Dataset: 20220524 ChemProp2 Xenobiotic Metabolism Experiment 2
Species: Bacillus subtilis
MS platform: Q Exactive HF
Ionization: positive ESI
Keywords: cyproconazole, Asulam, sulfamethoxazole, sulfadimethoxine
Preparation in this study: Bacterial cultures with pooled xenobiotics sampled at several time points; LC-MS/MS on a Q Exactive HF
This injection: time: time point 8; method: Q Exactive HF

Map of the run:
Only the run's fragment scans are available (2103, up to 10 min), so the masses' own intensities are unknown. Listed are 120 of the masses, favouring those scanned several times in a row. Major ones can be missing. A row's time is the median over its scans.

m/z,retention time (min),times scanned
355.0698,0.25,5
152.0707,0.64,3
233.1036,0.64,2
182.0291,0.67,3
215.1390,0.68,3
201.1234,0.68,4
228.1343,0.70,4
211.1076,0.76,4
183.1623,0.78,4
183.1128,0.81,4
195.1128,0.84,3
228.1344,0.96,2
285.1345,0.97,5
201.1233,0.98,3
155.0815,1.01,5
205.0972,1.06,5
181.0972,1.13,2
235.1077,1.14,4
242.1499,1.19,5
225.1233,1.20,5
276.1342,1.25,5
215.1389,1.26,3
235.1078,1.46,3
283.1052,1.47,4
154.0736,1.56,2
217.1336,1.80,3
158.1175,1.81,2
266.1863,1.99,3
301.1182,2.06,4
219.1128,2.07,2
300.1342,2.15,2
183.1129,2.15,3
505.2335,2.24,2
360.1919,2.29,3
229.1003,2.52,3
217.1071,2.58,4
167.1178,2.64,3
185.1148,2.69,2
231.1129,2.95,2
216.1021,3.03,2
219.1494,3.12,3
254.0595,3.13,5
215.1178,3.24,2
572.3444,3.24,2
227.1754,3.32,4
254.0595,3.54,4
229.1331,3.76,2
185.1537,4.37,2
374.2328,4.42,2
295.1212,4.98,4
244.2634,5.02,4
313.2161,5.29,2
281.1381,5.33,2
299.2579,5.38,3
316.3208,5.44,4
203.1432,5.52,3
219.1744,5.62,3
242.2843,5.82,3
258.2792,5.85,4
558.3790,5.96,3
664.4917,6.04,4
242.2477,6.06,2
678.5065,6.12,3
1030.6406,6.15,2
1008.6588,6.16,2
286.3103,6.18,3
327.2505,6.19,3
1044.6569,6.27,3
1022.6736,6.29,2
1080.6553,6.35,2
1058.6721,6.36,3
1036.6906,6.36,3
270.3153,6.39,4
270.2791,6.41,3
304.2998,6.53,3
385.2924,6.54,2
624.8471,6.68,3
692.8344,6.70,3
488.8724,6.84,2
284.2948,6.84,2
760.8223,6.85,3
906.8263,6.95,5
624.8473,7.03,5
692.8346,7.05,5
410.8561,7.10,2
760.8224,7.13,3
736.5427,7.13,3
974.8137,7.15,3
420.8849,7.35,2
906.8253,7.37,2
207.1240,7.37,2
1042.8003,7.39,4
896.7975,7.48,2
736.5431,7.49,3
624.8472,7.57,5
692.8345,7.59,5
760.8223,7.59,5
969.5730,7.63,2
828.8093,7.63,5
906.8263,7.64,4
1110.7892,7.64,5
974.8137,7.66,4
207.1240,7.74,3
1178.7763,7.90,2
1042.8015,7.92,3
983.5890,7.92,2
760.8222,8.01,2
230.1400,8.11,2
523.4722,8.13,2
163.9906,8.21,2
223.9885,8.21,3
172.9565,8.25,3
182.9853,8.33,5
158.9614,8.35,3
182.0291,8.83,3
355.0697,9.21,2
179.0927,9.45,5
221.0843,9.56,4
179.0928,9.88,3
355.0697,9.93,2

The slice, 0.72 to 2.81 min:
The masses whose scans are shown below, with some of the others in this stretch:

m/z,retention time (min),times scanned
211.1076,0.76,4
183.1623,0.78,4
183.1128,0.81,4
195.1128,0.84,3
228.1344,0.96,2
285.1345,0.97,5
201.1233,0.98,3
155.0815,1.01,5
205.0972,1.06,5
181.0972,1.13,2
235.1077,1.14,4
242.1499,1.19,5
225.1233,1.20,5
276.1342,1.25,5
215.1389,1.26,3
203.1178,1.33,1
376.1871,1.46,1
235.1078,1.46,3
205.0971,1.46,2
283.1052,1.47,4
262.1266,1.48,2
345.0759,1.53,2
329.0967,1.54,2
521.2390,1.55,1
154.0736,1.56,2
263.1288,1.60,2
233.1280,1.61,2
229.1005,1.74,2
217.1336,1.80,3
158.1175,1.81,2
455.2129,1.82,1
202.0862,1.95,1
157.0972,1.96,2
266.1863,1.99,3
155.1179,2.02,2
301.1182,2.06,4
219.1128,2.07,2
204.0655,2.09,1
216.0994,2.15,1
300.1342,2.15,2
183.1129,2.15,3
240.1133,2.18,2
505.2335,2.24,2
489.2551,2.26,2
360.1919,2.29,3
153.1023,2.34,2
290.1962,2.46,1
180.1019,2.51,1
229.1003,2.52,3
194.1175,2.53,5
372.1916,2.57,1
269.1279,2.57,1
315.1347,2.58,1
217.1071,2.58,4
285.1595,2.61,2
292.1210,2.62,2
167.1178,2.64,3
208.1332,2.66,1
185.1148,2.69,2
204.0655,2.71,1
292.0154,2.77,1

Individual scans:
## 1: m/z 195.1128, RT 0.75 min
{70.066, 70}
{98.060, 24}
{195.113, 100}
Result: Ion formula C10H15N2O2+; adduct and structure open. (p = 1.00). Class: Carboxylic acids and derivatives.
Peak formulas, by exact mass:
- 195.113 = precursor
- 98.060 = C5H8NO+ (C5H7NO lost)
- 70.066 = C4H8N+

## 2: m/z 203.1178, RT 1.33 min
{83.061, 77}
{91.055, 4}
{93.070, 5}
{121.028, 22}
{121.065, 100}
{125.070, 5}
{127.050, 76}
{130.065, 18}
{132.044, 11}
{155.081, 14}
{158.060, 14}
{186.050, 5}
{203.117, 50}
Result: Ion formula C12H15N2O+; adduct and structure open. (p = 0.98).
Peak formulas, by exact mass:
- 203.117 = precursor
- 158.060 = C10H8NO+ (C2H7N lost)
- 132.044 = C8H6NO+ (C4H9N lost)
- 130.065 = C9H8N+ (C3H7NO lost)
- 125.070 = C6H9N2O+ (C6H6 lost)
- 121.065 = C8H9O+ (C4H6N2 lost)
- 93.070 = C7H9+
- 91.055 = C7H7+
- 83.061 = C4H7N2+

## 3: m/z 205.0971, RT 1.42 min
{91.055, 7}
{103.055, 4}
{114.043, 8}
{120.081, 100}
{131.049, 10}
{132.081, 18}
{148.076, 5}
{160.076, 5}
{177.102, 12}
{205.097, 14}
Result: Ion formula C11H13N2O2+; adduct and structure open. (p = 1.00). Class: Carboxylic acids and derivatives.
Peak formulas, by exact mass:
- 205.097 = precursor
- 177.102 = C10H13N2O+ (CO lost)
- 160.076 = C10H10NO+ (CH3NO lost)
- 148.076 = C9H10NO+ (C2H3NO lost)
- 132.081 = C9H10N+ (C2H3NO2 lost)
- 131.049 = C9H7O+ (C2H6N2O lost)
- 120.081 = C8H10N+ (C3H3NO2 lost)
- 103.055 = C8H7+
- 91.055 = C7H7+

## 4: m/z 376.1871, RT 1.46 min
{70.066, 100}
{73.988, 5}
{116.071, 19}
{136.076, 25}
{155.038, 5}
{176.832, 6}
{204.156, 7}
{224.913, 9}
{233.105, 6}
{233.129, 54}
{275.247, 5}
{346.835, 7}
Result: [M+H]+ of C19H25N3O5; a weak lead is Pro-Tyr-Pro, O=C(NC(Cc1ccc(O)cc1)C(=O)N1CCCC1C(=O)O)C1CCCN1 or something close to it. (p = 0.65).
Peak formulas, by exact mass:
- 233.129 = C13H17N2O2+
- 136.076 = C8H10NO+
- 116.071 = C5H10NO2+
- 73.988 = CNO3+
- 70.066 = C4H8N+

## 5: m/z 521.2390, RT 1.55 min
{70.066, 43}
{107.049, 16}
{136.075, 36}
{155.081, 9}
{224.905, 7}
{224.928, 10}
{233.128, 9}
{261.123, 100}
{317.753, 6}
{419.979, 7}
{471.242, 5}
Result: Ion formula C28H33N4O6+; adduct and structure open. (p = 1.00). Class: Carboxylic acids and derivatives.
Peak formulas, by exact mass:
- 261.123 = C14H17N2O3+
- 233.128 = C13H17N2O2+
- 155.081 = C7H11N2O2+
- 136.075 = C8H10NO+
- 107.049 = C7H7O+
- 70.066 = C4H8N+

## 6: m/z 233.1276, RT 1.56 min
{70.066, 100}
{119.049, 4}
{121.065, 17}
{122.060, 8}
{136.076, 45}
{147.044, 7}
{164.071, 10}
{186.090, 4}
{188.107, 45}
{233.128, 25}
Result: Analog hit: tyrosyl-proline | NC(Cc1ccc(O)cc1)C(=O)N1CCCC1C(=O)O | [M+H]+ | delta -46.0055 | -CH2O2. Ion C13H17N2O2+, neutral C13H16N2O2. Treat the relationship as a lead only.
Peak formulas, by exact mass:
- 233.128 = precursor
- 188.107 = C12H14NO+ (CH3NO lost)
- 147.044 = C9H7O2+ (C4H10N2 lost)
- 136.076 = C8H10NO+ (C5H7NO lost)
- 121.065 = C8H9O+
- 119.049 = C8H7O+
- 70.066 = C4H8N+

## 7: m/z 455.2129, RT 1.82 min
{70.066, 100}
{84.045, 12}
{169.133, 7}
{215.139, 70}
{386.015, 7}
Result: Ion C20H31N4O8+, likely [M+H]+ of C20H30N4O8; structure open. (p = 0.95).
Candidates for C20H30N4O8 [M+H]+, with the chance of each:
- CC(C)C(NC(=O)C1CCCN1C(=O)C(CCC(=O)O)NC(=O)C1CCC(=O)N1)C(=O)O (in silico), p=20%
- not listed, p=80%
Peak formulas, by exact mass:
- 215.139 = C10H19N2O3+
- 169.133 = C9H17N2O+
- 84.045 = C4H6NO+
- 70.066 = C4H8N+

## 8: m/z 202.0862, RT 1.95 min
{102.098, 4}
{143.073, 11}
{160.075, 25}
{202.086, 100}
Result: Ion formula C12H12NO2+; adduct and structure open. (p = 0.91).
Candidates for C12H11NO2 [M+H]+, with the chance of each:
- CC(=O)Nc1cccc2ccc(O)cc12, p=12%
- (3-methylisoquinolin-1-yl) acetate, CC(=O)Oc1nc(C)cc2ccccc12, p=4%
- not listed, p=84%
Peak formulas, by exact mass:
- 202.086 = precursor
- 160.075 = C10H10NO+ (C2H2O lost)
- 143.073 = C10H9N+•

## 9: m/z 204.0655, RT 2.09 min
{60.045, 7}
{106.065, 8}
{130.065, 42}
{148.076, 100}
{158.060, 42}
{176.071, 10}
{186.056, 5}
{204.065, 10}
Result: Ion C11H10NO3+, likely [M+H]+ of C11H9NO3; structure open. (p = 0.81).
Candidates for C11H9NO3 [M+H]+, with the chance of each:
- Indole-3-pyrubate, O=C(O)C(=O)Cc1c[nH]c2ccccc12, p=11%
- not listed, p=89%
Peak formulas, by exact mass:
- 204.065 = precursor
- 186.056 = C11H8NO2+ (H2O lost)
- 176.071 = C10H10NO2+ (CO lost)
- 158.060 = C10H8NO+ (CH2O2 lost)
- 148.076 = C9H10NO+ (C2O2 lost)
- 130.065 = C9H8N+ (C2H2O3 lost)
- 106.065 = C7H8N+ (C4H2O3 lost)

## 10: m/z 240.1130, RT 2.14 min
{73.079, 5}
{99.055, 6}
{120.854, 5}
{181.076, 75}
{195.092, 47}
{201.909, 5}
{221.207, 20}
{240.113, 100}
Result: Ion C14H14N3O+, likely [M+H]+ of C14H13N3O; structure open. (p = 0.74).
Candidates for C14H13N3O [M+H]+, with the chance of each:
- CC1Cc2nnc(=O)c3cccc4c3c2C(C1)N4, p=11%
- O=CN1CC2CC(C1)c1cc3nccnc3cc12, p=7%
- N,2-dimethyl-9H-pyrido[2,3-b]indole-3-carboxamide, CNC(=O)c1cc2c(nc1C)[nH]c1ccccc12, p=3%
- not listed, p=79%
Peak formulas, by exact mass:
- 240.113 = precursor
- 195.092 = C13H11N2+ (CH3NO lost)
- 181.076 = C12H9N2+ (C2H5NO lost)
- 99.055 = C4H7N2O+

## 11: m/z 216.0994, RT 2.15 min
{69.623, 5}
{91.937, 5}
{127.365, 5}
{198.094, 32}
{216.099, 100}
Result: Ion formula C11H15NNaO2+; adduct and structure open. Another ion of the same compound would help confirm this.

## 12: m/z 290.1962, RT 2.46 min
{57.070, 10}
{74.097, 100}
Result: Ion formula C14H28NO5+; adduct and structure open. (p = 0.94).
Peak formulas, by exact mass:
- 74.097 = C4H12N+
- 57.070 = C4H9+

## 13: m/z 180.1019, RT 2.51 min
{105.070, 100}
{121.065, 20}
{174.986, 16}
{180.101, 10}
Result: Ion formula C10H14NO2+; adduct and structure open. (p = 1.00).
Peak formulas, by exact mass:
- 180.101 = precursor
- 121.065 = C8H9O+ (C2H5NO lost)
- 105.070 = C8H9+ (C2H5NO2 lost)

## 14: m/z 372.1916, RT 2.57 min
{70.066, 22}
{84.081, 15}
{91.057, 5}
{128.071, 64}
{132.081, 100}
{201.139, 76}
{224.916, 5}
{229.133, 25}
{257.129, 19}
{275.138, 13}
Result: Ion C20H26N3O4+, likely [M+H]+ of C20H25N3O4; structure open. (p = 0.94). Class: Carboxylic acids and derivatives.
Peak formulas, by exact mass:
- 257.129 = C15H17N2O2+
- 201.139 = C13H17N2+
- 132.081 = C9H10N+
- 128.071 = C6H10NO2+
- 84.081 = C5H10N+
- 70.066 = C4H8N+

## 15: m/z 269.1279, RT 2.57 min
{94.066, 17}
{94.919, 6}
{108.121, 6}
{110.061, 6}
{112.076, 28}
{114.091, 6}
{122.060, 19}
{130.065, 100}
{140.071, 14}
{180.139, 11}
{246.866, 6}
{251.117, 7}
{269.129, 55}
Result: Ion formula C16H17N2O2+; adduct and structure open. (p = 0.99).
Peak formulas, by exact mass:
- 269.129 = precursor
- 140.071 = C7H10NO2+
- 130.065 = C9H8N+
- 122.060 = C7H8NO+
- 114.091 = C6H12NO+
- 112.076 = C6H10NO+
- 110.061 = C6H8NO+
- 94.066 = C6H8N+

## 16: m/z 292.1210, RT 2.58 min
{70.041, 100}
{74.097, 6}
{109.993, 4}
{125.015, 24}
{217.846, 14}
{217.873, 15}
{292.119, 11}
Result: Tentatively Uniconazole, CC(C)(C)C(O)C(=Cc1ccc(Cl)cc1)n1cncn1 (C15H18ClN3O, [M+H]+). (p = 0.64).
Candidates for C15H18ClN3O [M+H]+, with the chance of each:
- Uniconazole, CC(C)(C)C(O)C(=Cc1ccc(Cl)cc1)n1cncn1, p=64%
- not listed, p=36%
Peak formulas, by exact mass:
- 292.119 = precursor
- 125.015 = C7H6Cl+
- 74.097 = C4H12N+

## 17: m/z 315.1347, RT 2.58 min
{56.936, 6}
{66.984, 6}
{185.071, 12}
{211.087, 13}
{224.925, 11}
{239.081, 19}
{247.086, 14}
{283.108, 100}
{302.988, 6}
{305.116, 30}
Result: Ion C17H19N2O4+, likely [M+H]+ of C17H18N2O4; structure open. (p = 0.94). Class: Harmala alkaloids.
Candidates for C17H18N2O4 [M+H]+, with the chance of each:
- COC(CC(=O)c1nccc2c1[nH]c1ccccc12)C(O)CO (in silico), p=18%
- not listed, p=82%
Peak formulas, by exact mass:
- 283.108 = C16H15N2O3+ (CH4O lost)
- 247.086 = C16H11N2O+
- 239.081 = C14H11N2O2+ (C3H8O2 lost)
- 211.087 = C13H11N2O+
- 185.071 = C11H9N2O+

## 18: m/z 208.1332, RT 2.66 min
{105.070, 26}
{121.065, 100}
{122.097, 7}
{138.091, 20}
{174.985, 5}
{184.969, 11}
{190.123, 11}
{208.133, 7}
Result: Ion formula C12H18NO2+; adduct and structure open. (p = 1.00). Class: Phenols.
Peak formulas, by exact mass:
- 208.133 = precursor
- 190.123 = C12H16NO+ (H2O lost)
- 138.091 = C8H12NO+ (C4H6O lost)
- 122.097 = C8H12N+ (C4H6O2 lost)
- 121.065 = C8H9O+ (C4H9NO lost)
- 105.070 = C8H9+

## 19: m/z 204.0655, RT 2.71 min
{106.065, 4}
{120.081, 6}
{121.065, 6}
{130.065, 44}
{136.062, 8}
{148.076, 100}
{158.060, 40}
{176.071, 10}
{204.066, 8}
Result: Ion C11H10NO3+, likely [M+H]+ of C11H9NO3; structure open. (p = 0.80).
Peak formulas, by exact mass:
- 204.066 = precursor
- 176.071 = C10H10NO2+ (CO lost)
- 158.060 = C10H8NO+ (CH2O2 lost)
- 148.076 = C9H10NO+ (C2O2 lost)
- 130.065 = C9H8N+ (C2H2O3 lost)
- 121.065 = C8H9O+ (C3HNO2 lost)
- 120.081 = C8H10N+ (C3O3 lost)
- 106.065 = C7H8N+ (C4H2O3 lost)

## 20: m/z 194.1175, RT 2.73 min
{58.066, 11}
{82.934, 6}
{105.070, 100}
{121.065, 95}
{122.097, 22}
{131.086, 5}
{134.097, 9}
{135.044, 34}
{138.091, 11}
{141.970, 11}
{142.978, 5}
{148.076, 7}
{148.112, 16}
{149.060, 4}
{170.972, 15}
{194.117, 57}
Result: Ion C11H16NO2+, likely [M+H]+ of C11H15NO2; structure open. (p = 0.85).
Candidates for C11H15NO2 [M+H]+, with the chance of each:
- 2-hydroxy-N-(2-phenylethyl)propanamide, CC(O)C(=O)NCCc1ccccc1, p=14%
- not listed, p=86%
Peak formulas, by exact mass:
- 194.117 = precursor
- 149.060 = C9H9O2+ (C2H7N lost)
- 148.112 = C10H14N+ (CH2O2 lost)
- 148.076 = C9H10NO+ (C2H6O lost)
- 138.091 = C8H12NO+ (C3H4O lost)
- 135.044 = C8H7O2+ (C3H9N lost)
- 134.097 = C9H12N+ (C2H4O2 lost)
- 131.086 = C10H11+ (CH5NO2 lost)
- 122.097 = C8H12N+ (C3H4O2 lost)
- 121.065 = C8H9O+ (C3H7NO lost)
- 105.070 = C8H9+ (C3H7NO2 lost)
- 58.066 = C3H8N+

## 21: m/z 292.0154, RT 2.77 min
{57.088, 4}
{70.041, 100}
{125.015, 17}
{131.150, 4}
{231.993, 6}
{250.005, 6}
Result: Ion C10H11KN3O3S+, likely [M+K]+ of C10H11N3O3S; structure open. (p = 0.92). Class: Benzene and substituted derivatives. Another ion of the same compound would help confirm this.
Peak formulas, by exact mass:
- 250.005 = C8H9KN3O2S+ (C2H2O lost)
- 231.993 = C8H7KN3OS+ (C2H4O2 lost)

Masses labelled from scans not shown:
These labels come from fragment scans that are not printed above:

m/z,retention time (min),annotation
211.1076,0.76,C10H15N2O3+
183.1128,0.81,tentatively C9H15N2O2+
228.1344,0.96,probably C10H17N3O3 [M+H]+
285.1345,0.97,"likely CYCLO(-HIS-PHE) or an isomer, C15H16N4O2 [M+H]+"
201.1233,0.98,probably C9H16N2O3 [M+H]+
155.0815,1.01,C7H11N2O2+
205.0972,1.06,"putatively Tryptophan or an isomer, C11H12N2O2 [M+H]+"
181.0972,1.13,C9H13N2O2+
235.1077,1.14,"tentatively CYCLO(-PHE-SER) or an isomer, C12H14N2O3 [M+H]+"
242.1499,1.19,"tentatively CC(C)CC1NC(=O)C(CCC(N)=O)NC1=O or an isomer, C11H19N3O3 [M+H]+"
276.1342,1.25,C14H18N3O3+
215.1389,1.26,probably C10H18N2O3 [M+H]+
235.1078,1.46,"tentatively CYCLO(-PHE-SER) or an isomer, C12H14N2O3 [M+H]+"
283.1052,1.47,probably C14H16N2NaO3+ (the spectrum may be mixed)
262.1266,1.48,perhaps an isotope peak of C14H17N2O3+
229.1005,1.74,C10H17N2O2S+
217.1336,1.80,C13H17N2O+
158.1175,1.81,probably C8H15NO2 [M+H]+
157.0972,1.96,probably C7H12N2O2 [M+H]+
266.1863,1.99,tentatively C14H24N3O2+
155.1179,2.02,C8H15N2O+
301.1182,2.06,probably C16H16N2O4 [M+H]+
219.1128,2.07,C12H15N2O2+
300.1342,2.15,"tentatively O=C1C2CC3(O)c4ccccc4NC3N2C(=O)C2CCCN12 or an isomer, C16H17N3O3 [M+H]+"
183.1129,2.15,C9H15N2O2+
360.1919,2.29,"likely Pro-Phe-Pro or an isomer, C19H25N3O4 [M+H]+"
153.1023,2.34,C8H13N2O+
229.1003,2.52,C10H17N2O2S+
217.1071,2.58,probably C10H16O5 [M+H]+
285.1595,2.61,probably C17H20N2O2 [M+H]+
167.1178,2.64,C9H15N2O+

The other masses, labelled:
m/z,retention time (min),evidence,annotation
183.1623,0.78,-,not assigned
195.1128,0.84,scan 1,C10H15N2O2+
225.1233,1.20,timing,probably [M+H-NH3]+ of the molecule that gives 242.1499 (tentatively CC(C)CC1NC(=O)C(CCC(N)=O)NC1=O or an isomer)
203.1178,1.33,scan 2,C12H15N2O+
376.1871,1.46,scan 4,"tentatively Pro-Tyr-Pro or an isomer, C19H25N3O5 [M+H]+"
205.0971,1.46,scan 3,C11H13N2O2+
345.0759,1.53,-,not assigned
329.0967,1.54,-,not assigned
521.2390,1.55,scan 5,C28H33N4O6+
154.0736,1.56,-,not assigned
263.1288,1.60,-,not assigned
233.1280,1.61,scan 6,probably C13H16N2O2 [M+H]+
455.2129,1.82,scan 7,probably C20H30N4O8 [M+H]+
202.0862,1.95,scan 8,C12H12NO2+
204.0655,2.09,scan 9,probably C11H9NO3 [M+H]+
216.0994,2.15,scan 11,probably C11H15NNaO2+
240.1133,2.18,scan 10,probably C14H13N3O [M+H]+
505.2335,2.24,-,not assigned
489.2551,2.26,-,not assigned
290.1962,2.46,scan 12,C14H28NO5+
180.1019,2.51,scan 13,C10H14NO2+
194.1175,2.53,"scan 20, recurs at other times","probably C11H15NO2 [M+H]+ (perhaps background, or a peak's tail)"
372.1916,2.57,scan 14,probably C20H25N3O4 [M+H]+
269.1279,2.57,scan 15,C16H17N2O2+
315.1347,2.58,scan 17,probably C17H18N2O4 [M+H]+
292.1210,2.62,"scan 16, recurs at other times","tentatively Uniconazole, C15H18ClN3O [M+H]+ (perhaps background, or a peak's tail)"
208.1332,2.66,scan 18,C12H18NO2+
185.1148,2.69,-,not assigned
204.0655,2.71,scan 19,probably C11H9NO3 [M+H]+
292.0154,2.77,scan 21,probably C10H11N3O3S [M+K]+

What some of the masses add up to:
- At 1.19 min, 2 masses probably come from one molecule, tentatively CC(C)CC1NC(=O)C(CCC(N)=O)NC1=O or an isomer (C11H19N3O3): 242.1499 [M+H]+ and 225.1233 [M+H-NH3]+.